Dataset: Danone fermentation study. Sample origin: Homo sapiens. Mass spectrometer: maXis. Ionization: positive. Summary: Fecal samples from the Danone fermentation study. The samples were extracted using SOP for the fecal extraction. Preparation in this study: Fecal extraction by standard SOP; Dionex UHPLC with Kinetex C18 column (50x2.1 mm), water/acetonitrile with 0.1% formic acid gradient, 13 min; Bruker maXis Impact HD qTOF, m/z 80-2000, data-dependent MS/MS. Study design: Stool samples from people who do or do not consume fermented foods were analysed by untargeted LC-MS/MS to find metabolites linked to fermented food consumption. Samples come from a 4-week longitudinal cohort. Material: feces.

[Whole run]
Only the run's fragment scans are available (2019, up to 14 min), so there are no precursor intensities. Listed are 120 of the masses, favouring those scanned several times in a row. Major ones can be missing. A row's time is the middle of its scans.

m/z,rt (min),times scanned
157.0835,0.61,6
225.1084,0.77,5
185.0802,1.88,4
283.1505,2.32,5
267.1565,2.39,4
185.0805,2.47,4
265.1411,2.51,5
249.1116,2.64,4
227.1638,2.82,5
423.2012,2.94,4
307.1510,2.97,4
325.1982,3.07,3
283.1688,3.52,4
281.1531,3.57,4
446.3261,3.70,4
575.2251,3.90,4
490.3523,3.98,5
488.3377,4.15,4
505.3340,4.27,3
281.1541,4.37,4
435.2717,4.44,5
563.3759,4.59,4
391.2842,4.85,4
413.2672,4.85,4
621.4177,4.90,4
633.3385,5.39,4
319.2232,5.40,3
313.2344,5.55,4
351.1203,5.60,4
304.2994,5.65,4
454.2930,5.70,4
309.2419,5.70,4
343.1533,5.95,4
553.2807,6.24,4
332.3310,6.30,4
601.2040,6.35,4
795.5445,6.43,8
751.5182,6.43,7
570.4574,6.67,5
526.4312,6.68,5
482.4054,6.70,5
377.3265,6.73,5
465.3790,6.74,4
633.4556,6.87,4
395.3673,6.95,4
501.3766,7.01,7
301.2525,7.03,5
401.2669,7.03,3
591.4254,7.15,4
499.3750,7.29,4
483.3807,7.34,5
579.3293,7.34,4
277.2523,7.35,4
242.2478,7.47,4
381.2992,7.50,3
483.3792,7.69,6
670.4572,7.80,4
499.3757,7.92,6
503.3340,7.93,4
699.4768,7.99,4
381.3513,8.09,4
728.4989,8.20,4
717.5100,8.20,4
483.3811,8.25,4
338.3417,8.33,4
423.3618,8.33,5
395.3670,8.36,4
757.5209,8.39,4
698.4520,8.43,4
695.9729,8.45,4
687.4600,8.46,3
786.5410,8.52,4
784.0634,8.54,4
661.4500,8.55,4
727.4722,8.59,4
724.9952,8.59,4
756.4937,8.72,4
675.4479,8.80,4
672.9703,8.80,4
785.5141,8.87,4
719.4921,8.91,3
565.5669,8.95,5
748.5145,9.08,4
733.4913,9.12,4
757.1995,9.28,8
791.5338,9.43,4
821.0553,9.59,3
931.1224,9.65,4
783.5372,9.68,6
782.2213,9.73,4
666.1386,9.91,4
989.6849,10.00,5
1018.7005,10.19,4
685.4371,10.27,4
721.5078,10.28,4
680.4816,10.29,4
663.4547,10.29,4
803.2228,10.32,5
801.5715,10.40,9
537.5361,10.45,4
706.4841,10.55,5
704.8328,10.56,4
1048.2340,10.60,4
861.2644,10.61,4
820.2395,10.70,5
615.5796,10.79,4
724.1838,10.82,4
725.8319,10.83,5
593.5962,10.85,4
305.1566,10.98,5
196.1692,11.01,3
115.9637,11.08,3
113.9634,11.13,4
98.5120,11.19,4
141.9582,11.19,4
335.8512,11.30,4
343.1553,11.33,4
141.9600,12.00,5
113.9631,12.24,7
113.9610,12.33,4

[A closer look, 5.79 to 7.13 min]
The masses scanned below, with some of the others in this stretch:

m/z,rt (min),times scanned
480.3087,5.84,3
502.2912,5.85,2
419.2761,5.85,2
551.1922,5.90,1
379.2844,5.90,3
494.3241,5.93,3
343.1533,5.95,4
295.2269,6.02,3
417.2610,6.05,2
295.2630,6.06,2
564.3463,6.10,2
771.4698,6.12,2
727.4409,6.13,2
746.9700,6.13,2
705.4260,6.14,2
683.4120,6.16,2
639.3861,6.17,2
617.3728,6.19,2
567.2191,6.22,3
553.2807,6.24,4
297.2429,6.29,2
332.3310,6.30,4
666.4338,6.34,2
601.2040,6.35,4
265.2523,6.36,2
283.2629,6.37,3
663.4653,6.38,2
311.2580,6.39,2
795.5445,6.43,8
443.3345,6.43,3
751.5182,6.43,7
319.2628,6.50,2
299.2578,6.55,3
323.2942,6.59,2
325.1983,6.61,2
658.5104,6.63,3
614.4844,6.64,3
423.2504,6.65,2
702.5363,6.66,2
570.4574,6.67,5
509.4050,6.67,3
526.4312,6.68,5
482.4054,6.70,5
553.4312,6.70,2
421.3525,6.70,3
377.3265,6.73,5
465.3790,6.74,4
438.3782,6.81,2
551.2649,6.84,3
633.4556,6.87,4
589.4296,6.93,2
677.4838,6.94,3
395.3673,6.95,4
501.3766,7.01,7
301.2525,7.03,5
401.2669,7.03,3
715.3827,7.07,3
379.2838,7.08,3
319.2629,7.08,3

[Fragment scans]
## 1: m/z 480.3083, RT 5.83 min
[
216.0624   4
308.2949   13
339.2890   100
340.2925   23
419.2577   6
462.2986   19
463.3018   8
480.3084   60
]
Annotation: Fragments are those of a lysophosphatidylethanolamine. Mass fits LPE 18:1, C23H46NO7P, as [M+H]+.
Peak formulas, by exact mass: 480.3084: C23H47NO7P+ precursor; 462.2986: C23H45NO6P+; 339.2890: C21H39O3+; 308.2949: C20H38NO+; 216.0624: C5H15NO6P+

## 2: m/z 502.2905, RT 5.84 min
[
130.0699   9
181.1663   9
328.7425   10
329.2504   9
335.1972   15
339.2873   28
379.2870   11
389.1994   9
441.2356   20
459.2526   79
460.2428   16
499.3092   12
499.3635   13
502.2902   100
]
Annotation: Appears at about the same time as scan 1, and the two masses fit one molecule, C23H46NO7P, as [M+H]+ there and [M+Na]+ here. That would make the ion C23H46NNaO7P+.

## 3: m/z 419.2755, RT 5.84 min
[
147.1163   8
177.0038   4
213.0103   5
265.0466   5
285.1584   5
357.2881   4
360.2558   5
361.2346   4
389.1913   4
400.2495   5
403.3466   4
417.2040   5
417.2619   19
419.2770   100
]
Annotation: Low-mass fragments fit 147.1163 C11H15+. No formula scored well. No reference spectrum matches.

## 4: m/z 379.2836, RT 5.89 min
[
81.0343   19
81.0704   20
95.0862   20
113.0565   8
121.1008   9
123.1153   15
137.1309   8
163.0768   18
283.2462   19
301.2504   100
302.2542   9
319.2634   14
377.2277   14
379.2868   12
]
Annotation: Ion formula C23H39O4+; adduct and structure open. A better scan would help confirm this. (p = 0.97).
Peak formulas, by exact mass: 379.2868: C23H39O4+ precursor; 319.2634: C21H35O2+; 301.2504: C21H33O+; 121.1008: C9H13+; 95.0862: C7H11+; 81.0704: C6H9+; 81.0343: C5H5O+

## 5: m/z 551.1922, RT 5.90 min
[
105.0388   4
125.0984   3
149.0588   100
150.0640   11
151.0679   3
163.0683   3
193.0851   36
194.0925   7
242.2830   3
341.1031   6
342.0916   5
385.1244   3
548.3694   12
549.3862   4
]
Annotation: Likely formula C30H30O10 ([M+H]+, ion C30H31O10+). A better scan would help confirm this. (p = 0.78).
Peak formulas, by exact mass: 341.1031: C19H17O6+; 193.0851: C11H13O3+; 149.0588: C9H9O2+
Candidates for C30H30O10 [M+H]+, with the chance of each: O=C(OCCOCCOC(=O)c1ccccc1C(=O)OCCOCCOC(=O)c1ccccc1)c1ccccc1 (in silico) 0.14; other 0.86

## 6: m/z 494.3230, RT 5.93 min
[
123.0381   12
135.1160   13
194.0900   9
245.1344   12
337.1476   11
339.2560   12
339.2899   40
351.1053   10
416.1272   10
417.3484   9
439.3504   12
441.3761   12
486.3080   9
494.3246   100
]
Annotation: Low-mass fragments fit 135.1160 C10H15+. No formula scored well. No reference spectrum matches.

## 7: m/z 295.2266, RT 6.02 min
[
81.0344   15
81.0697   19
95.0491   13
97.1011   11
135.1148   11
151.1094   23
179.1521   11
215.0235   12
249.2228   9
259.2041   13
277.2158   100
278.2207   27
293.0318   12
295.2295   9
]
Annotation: Ion formula C18H31O3+; adduct and structure open. (p = 1.00).
Peak formulas, by exact mass: 295.2295: C18H31O3+ precursor; 277.2158: C18H29O2+; 259.2041: C18H27O+; 97.1011: C7H13+; 95.0491: C6H7O+; 81.0697: C6H9+

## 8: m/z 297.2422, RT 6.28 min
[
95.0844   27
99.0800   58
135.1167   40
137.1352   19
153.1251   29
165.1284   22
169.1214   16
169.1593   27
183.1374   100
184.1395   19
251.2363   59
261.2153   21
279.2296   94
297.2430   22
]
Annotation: Ion formula C18H33O3+; adduct and structure open. (p = 1.00).
Peak formulas, by exact mass: 297.2430: C18H33O3+ precursor; 251.2363: C17H31O+; 183.1374: C11H19O2+; 169.1593: C11H21O+; 169.1214: C10H17O2+; 135.1167: C10H15+; 99.0800: C6H11O+; 95.0844: C7H11+

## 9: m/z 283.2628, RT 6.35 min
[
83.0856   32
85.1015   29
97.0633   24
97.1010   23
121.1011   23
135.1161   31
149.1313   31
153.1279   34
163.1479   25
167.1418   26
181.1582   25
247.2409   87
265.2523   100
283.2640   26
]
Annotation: Ion formula C18H35O2+; adduct and structure open. (p = 1.00).
Peak formulas, by exact mass: 283.2640: C18H35O2+ precursor; 265.2523: C18H33O+; 247.2409: C18H31+; 181.1582: C12H21O+; 153.1279: C10H17O+; 149.1313: C11H17+; 135.1161: C10H15+; 121.1011: C9H13+; 97.1010: C7H13+; 85.1015: C6H13+; 83.0856: C6H11+

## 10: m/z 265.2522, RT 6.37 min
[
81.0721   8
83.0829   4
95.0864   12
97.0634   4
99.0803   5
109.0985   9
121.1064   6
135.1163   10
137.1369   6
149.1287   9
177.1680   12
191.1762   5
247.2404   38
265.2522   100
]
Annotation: Ion formula C18H33O+; adduct and structure open. (p = 1.00).
Peak formulas, by exact mass: 265.2522: C18H33O+ precursor; 247.2404: C18H31+; 135.1163: C10H15+; 99.0803: C6H11O+; 95.0864: C7H11+

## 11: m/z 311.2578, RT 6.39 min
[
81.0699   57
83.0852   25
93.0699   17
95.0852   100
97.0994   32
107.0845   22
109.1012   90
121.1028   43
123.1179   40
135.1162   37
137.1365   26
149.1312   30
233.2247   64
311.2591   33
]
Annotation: Ion formula C19H35O3+; adduct and structure open. (p = 1.00). Likely class: Fatty Acyls.
Peak formulas, by exact mass: 311.2591: C19H35O3+ precursor; 233.2247: C17H29+; 135.1162: C10H15+; 109.1012: C8H13+; 107.0845: C8H11+; 95.0852: C7H11+; 93.0699: C7H9+; 83.0852: C6H11+; 81.0699: C6H9+

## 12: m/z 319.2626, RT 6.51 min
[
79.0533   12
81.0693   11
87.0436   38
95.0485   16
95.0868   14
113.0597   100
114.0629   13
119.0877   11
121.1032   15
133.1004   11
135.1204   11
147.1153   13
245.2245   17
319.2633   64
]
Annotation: Ion formula C21H35O2+; adduct and structure open. (p = 1.00).
Peak formulas, by exact mass: 319.2633: C21H35O2+ precursor; 133.1004: C10H13+; 113.0597: C6H9O2+; 95.0485: C6H7O+; 87.0436: C4H7O2+; 81.0693: C6H9+; 79.0533: C6H7+

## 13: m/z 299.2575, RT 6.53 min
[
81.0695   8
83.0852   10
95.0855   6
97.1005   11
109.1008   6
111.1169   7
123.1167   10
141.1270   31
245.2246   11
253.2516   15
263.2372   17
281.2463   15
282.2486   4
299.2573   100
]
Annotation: Ion formula C18H35O3+; adduct and structure open. (p = 1.00). Likely class: Fatty Acyls.
Peak formulas, by exact mass: 299.2573: C18H35O3+ precursor; 281.2463: C18H33O2+; 263.2372: C18H31O+; 253.2516: C17H33O+; 245.2246: C18H29+; 141.1270: C9H17O+; 123.1167: C9H15+; 111.1169: C8H15+; 109.1008: C8H13+; 97.1005: C7H13+; 95.0855: C7H11+; 83.0852: C6H11+; 81.0695: C6H9+

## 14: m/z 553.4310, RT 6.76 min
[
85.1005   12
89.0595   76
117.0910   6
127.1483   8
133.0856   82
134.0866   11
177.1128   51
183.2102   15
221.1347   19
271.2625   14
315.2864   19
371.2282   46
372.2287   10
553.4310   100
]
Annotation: Likely formula C29H60O9 ([M+H]+, ion C29H61O9+). (p = 0.97). Likely class: Organooxygen compounds.
Peak formulas, by exact mass: 553.4310: C29H61O9+ precursor; 371.2282: C16H35O9+; 271.2625: C17H35O2+; 183.2102: C13H27+; 177.1128: C8H17O4+; 133.0856: C6H13O3+; 127.1483: C9H19+; 117.0910: C6H13O2+; 89.0595: C4H9O2+; 85.1005: C6H13+
Candidates for C29H60O9 [M+H]+, with the chance of each: CCCCCCCCCCCCCOCCOCCOCCOCCOCCOCCOCCOCCO 0.36; CC(C)CCCCCCCCCCOCCOCCOCCOCCOCCOCCOCCOCCO 0.05; other 0.59

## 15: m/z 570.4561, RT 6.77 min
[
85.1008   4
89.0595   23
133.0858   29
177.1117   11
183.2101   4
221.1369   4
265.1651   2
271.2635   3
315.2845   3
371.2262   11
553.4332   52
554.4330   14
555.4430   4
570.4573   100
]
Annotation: Elutes with scan 14, and the two masses fit one molecule, C29H60O9, as [M+H]+ there and [M+NH4]+ here. The ion is then C29H64NO9+.
Peak formulas, by exact mass: 570.4573: C29H64NO9+ precursor; 553.4332: C29H61O9+; 371.2262: C16H35O9+; 271.2635: C17H35O2+; 265.1651: C12H25O6+; 221.1369: C10H21O5+; 183.2101: C13H27+; 177.1117: C8H17O4+; 133.0858: C6H13O3+; 89.0595: C4H9O2+; 85.1008: C6H13+
Candidates for C29H60O9 [M+NH4]+, with the chance of each: CCCCCCCCCCCCCOCCOCCOCCOCCOCCOCCOCCOCCO 0.33; CC(C)CCCCCCCCCCOCCOCCOCCOCCOCCOCCOCCOCCO 0.07; other 0.60

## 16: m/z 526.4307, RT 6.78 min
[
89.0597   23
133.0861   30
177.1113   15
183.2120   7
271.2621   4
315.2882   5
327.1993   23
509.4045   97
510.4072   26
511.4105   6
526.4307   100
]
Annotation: Likely formula C27H56O8 ([M+NH4]+, ion C27H60NO8+). (p = 0.92). Likely class: Organooxygen compounds.
Peak formulas, by exact mass: 526.4307: C27H60NO8+ precursor; 509.4045: C27H57O8+; 327.1993: C14H31O8+; 271.2621: C17H35O2+
Candidates for C27H56O8 [M+NH4]+, with the chance of each: CCCCCCCCCCCCCOCCOCCOCCOCCOCCOCCOCCO 0.23; CC(C)CCCCCCCCCCOCCOCCOCCOCCOCCOCCOCCO 0.16; other 0.61

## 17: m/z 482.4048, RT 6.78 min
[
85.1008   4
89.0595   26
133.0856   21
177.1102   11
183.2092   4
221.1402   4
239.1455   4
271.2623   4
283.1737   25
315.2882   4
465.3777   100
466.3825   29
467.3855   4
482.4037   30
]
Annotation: Likely formula C25H52O7 ([M+NH4]+, ion C25H56NO7+). (p = 0.90). Likely class: Organooxygen compounds.
Peak formulas, by exact mass: 482.4037: C25H56NO7+ precursor; 465.3777: C25H53O7+; 283.1737: C12H27O7+
Candidates for C25H52O7 [M+NH4]+, with the chance of each: CCCCCCCCCCCCCOCCOCCOCCOCCOCCOCCO 0.33; CC(C)CCCCCCCCCCOCCOCCOCCOCCOCCOCCO 0.15; other 0.52

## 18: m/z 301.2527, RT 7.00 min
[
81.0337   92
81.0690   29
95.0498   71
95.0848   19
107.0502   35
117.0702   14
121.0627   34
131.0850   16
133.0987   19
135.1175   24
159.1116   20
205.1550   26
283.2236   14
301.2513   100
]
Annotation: Best ion formula, uncertain: C21H33O+. (p = 0.87).
Peak formulas, by exact mass: 301.2513: C21H33O+ precursor; 135.1175: C10H15+; 131.0850: C10H11+; 117.0702: C9H9+; 95.0848: C7H11+; 95.0498: C6H7O+; 81.0690: C6H9+; 81.0337: C5H5O+
Candidates for C21H32O [M+H]+, with the chance of each: Allylestrenol, C=CCC1(O)CCC2C3CCC4=CCCCC4C3CCC21C 0.24; CC(=CCCc1ccoc1)CCCC1(C)C(C)=CCCC1C (in silico) 0.03; other 0.73

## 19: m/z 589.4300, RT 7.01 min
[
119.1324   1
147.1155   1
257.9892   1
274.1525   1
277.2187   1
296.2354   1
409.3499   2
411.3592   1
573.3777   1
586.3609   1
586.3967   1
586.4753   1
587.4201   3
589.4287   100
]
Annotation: Best ion formula, uncertain: C30H62NaO9+. This ion alone may not settle the call.

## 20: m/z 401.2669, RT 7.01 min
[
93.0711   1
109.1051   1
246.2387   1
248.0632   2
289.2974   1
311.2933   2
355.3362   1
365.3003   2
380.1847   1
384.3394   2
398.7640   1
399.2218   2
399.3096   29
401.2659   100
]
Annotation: Best ion formula, uncertain: C23H38NaO4+. This ion alone may not settle the call.

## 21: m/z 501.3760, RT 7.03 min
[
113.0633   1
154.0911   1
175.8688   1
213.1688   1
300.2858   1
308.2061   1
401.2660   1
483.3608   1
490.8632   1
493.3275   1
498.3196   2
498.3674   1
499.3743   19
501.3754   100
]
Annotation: Best ion formula, uncertain: C26H54NaO7+. This ion alone may not settle the call.

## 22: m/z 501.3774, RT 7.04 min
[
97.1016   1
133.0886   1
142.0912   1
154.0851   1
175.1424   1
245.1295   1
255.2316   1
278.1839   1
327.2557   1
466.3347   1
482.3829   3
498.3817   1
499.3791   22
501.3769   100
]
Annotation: Best ion formula, uncertain: C26H54NaO7+. This ion alone may not settle the call.

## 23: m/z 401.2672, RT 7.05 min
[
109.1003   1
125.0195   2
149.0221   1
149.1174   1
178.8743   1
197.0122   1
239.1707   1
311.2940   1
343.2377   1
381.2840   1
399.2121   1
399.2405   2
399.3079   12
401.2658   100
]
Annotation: Best ion formula, uncertain: C23H38NaO4+. This ion alone may not settle the call.

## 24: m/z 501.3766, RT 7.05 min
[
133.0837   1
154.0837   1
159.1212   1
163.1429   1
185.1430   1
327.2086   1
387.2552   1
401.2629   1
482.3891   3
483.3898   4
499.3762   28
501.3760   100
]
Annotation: Best ion formula, uncertain: C26H54NaO7+. This ion alone may not settle the call.

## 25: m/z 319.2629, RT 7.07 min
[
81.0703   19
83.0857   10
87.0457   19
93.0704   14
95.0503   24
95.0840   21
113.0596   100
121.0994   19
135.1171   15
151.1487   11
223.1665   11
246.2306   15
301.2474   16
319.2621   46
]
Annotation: Ion formula C21H35O2+; adduct and structure open. A better scan would help confirm this. (p = 0.98).
Peak formulas, by exact mass: 319.2621: C21H35O2+ precursor; 151.1487: C11H19+; 135.1171: C10H15+; 113.0596: C6H9O2+; 93.0704: C7H9+; 83.0857: C6H11+; 81.0703: C6H9+

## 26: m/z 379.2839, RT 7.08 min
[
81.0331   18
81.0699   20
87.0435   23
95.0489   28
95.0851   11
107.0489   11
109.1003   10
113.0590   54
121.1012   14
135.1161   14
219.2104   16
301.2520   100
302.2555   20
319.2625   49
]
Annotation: [M+H]+ of C23H38O4; a weak lead is Persenone A, CCCCCC=CCC=CCCCCCC=CC(=O)CC(O)COC(C)=O or something close to it. (p = 0.52).
Peak formulas, by exact mass: 319.2625: C21H35O2+; 301.2520: C21H33O+; 219.2104: C16H27+; 135.1161: C10H15+; 121.1012: C9H13+; 113.0590: C6H9O2+; 109.1003: C8H13+; 107.0489: C7H7O+; 95.0851: C7H11+; 95.0489: C6H7O+; 87.0435: C4H7O2+; 81.0699: C6H9+; 81.0331: C5H5O+

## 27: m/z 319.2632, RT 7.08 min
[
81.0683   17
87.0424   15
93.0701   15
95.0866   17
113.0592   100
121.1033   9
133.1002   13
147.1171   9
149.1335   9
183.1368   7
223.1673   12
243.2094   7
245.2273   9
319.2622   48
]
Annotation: Ion formula C21H35O2+; adduct and structure open. A better scan would help confirm this. (p = 0.97).
Peak formulas, by exact mass: 319.2622: C21H35O2+ precursor; 245.2273: C18H29+; 243.2094: C18H27+; 183.1368: C11H19O2+; 147.1171: C11H15+; 133.1002: C10H13+; 113.0592: C6H9O2+; 93.0701: C7H9+
Candidates for C21H34O2 [M+H]+, with the chance of each: 3alpha-hydroxy-5alpha-pregnan-20-one, CC(=O)C1CCC2C3CCC4CC(O)CCC4(C)C3CCC12C 0.29; 5alpha-pregnan-20beta-ol-3-one, CC(O)C1CCC2C3CCC4CC(=O)CCC4(C)C3CCC12C 0.08; CC1CC(=O)CC2CCC3C(CCC4(C)C3CCC4(C)O)C12C 0.07; other 0.56

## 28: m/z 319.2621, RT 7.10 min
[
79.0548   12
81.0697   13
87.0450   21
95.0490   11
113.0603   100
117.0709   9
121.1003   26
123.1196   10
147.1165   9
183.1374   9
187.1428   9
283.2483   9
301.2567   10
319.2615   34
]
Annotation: Ion formula C21H35O2+; adduct and structure open. (p = 0.94).
Peak formulas, by exact mass: 319.2615: C21H35O2+ precursor; 183.1374: C11H19O2+; 147.1165: C11H15+; 121.1003: C9H13+; 113.0603: C6H9O2+; 95.0490: C6H7O+; 81.0697: C6H9+; 79.0548: C6H7+
Candidates for C21H34O2 [M+H]+, with the chance of each: 3alpha-hydroxy-5alpha-pregnan-20-one, CC(=O)C1CCC2C3CCC4CC(O)CCC4(C)C3CCC12C 0.32; pregnenediol, CC(O)C1CCC2C3CC=C4CC(O)CCC4(C)C3CCC12C 0.03; Stereonsteroid A, C=CC1CCC2C3CCC4CC(O)CCC4(CO)C3CCC12C 0.03; other 0.62

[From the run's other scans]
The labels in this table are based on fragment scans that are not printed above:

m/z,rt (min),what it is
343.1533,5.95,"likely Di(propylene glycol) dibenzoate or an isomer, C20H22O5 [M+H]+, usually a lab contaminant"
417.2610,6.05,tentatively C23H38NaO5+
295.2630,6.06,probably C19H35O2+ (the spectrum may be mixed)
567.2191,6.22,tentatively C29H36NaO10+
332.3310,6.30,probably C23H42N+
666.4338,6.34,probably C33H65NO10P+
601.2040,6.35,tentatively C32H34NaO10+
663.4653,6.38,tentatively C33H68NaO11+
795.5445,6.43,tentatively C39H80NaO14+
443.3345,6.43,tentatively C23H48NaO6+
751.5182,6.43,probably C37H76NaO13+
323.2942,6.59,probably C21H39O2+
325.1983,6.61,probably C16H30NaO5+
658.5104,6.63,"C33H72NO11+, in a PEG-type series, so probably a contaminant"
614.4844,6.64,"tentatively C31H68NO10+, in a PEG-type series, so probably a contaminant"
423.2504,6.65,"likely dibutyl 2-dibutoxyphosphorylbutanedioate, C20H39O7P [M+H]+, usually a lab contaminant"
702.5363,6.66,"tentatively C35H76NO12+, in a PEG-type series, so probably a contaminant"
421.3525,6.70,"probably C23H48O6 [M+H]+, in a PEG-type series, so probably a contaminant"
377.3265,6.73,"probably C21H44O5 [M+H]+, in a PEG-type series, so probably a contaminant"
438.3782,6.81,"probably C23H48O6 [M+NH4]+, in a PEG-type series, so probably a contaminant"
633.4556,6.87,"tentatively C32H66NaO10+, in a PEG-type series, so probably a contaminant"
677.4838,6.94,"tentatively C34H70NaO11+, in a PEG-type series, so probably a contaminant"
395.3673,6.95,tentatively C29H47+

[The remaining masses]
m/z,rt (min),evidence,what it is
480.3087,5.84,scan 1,"LPE 18:1, C23H46NO7P [M+H]+"
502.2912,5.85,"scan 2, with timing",probably [M+Na]+ of the molecule that gives 480.3087 (LPE 18:1)
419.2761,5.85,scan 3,unknown
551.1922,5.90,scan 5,probably C30H30O10 [M+H]+
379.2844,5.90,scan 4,probably C23H39O4+
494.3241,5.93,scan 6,unknown
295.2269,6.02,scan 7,C18H31O3+
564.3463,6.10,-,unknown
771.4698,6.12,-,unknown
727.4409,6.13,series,"likely an ethoxylated polymer, one of a series with steps of C2H4O"
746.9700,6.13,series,"likely an ethoxylated polymer, one of a series with steps of C2H4O"
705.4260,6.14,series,"likely an ethoxylated polymer, one of a series with steps of C2H4O"
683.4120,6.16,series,"likely an ethoxylated polymer, one of a series with steps of C2H4O"
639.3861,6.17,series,"likely an ethoxylated polymer, one of a series with steps of C2H4O"
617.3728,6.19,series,"likely an ethoxylated polymer, one of a series with steps of C2H4O"
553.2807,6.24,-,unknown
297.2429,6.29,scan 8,C18H33O3+
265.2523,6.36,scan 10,C18H33O+
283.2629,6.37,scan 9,C18H35O2+
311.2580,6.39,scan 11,C19H35O3+
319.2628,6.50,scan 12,C21H35O2+
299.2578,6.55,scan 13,C18H35O3+
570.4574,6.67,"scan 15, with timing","probably [M+NH4]+ of the molecule that gives 553.4312 (C29H60O9), in a PEG-type series, so probably a contaminant"
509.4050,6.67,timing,"probably [M+H]+ of the molecule that gives 526.4312 (C27H56O8), in a PEG-type series, so probably a contaminant"
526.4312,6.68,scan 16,"probably C27H56O8 [M+NH4]+, in a PEG-type series, so probably a contaminant"
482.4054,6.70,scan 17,"probably C25H52O7 [M+NH4]+, in a PEG-type series, so probably a contaminant"
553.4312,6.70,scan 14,"probably C29H60O9 [M+H]+, in a PEG-type series, so probably a contaminant"
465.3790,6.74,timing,"probably [M+H]+ of the molecule that gives 482.4054 (C25H52O7), in a PEG-type series, so probably a contaminant"
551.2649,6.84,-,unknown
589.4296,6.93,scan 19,"tentatively C30H62NaO9+, in a PEG-type series, so probably a contaminant"
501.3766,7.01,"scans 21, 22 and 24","tentatively C26H54NaO7+, in a PEG-type series, so probably a contaminant"
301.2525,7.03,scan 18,tentatively C21H33O+
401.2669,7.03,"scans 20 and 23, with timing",probably [M+Na]+ of the molecule that gives 379.2838 (tentatively Persenone A or an isomer)
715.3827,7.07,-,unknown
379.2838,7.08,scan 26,"tentatively Persenone A or an isomer, C23H38O4 [M+H]+"
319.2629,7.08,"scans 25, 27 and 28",probably C21H35O2+

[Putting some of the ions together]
- At 5.84 min, 2 masses probably come from one molecule, LPE 18:1 (C23H46NO7P): 480.3087 [M+H]+ and 502.2912 [M+Na]+.
- At 6.68 min, 2 masses probably come from one molecule, C27H56O8, in a PEG-type series, so probably a contaminant: 526.4312 [M+NH4]+ and 509.4050 [M+H]+.
- At 6.70 min, 2 masses probably come from one molecule, C25H52O7, in a PEG-type series, so probably a contaminant: 482.4054 [M+NH4]+ and 465.3790 [M+H]+.
- At 6.70 min, 2 masses probably come from one molecule, C29H60O9, in a PEG-type series, so probably a contaminant: 553.4312 [M+H]+ and 570.4574 [M+NH4]+.
- At 7.08 min, 2 masses probably come from one molecule, tentatively Persenone A or an isomer (C23H38O4): 379.2838 [M+H]+ and 401.2669 [M+Na]+.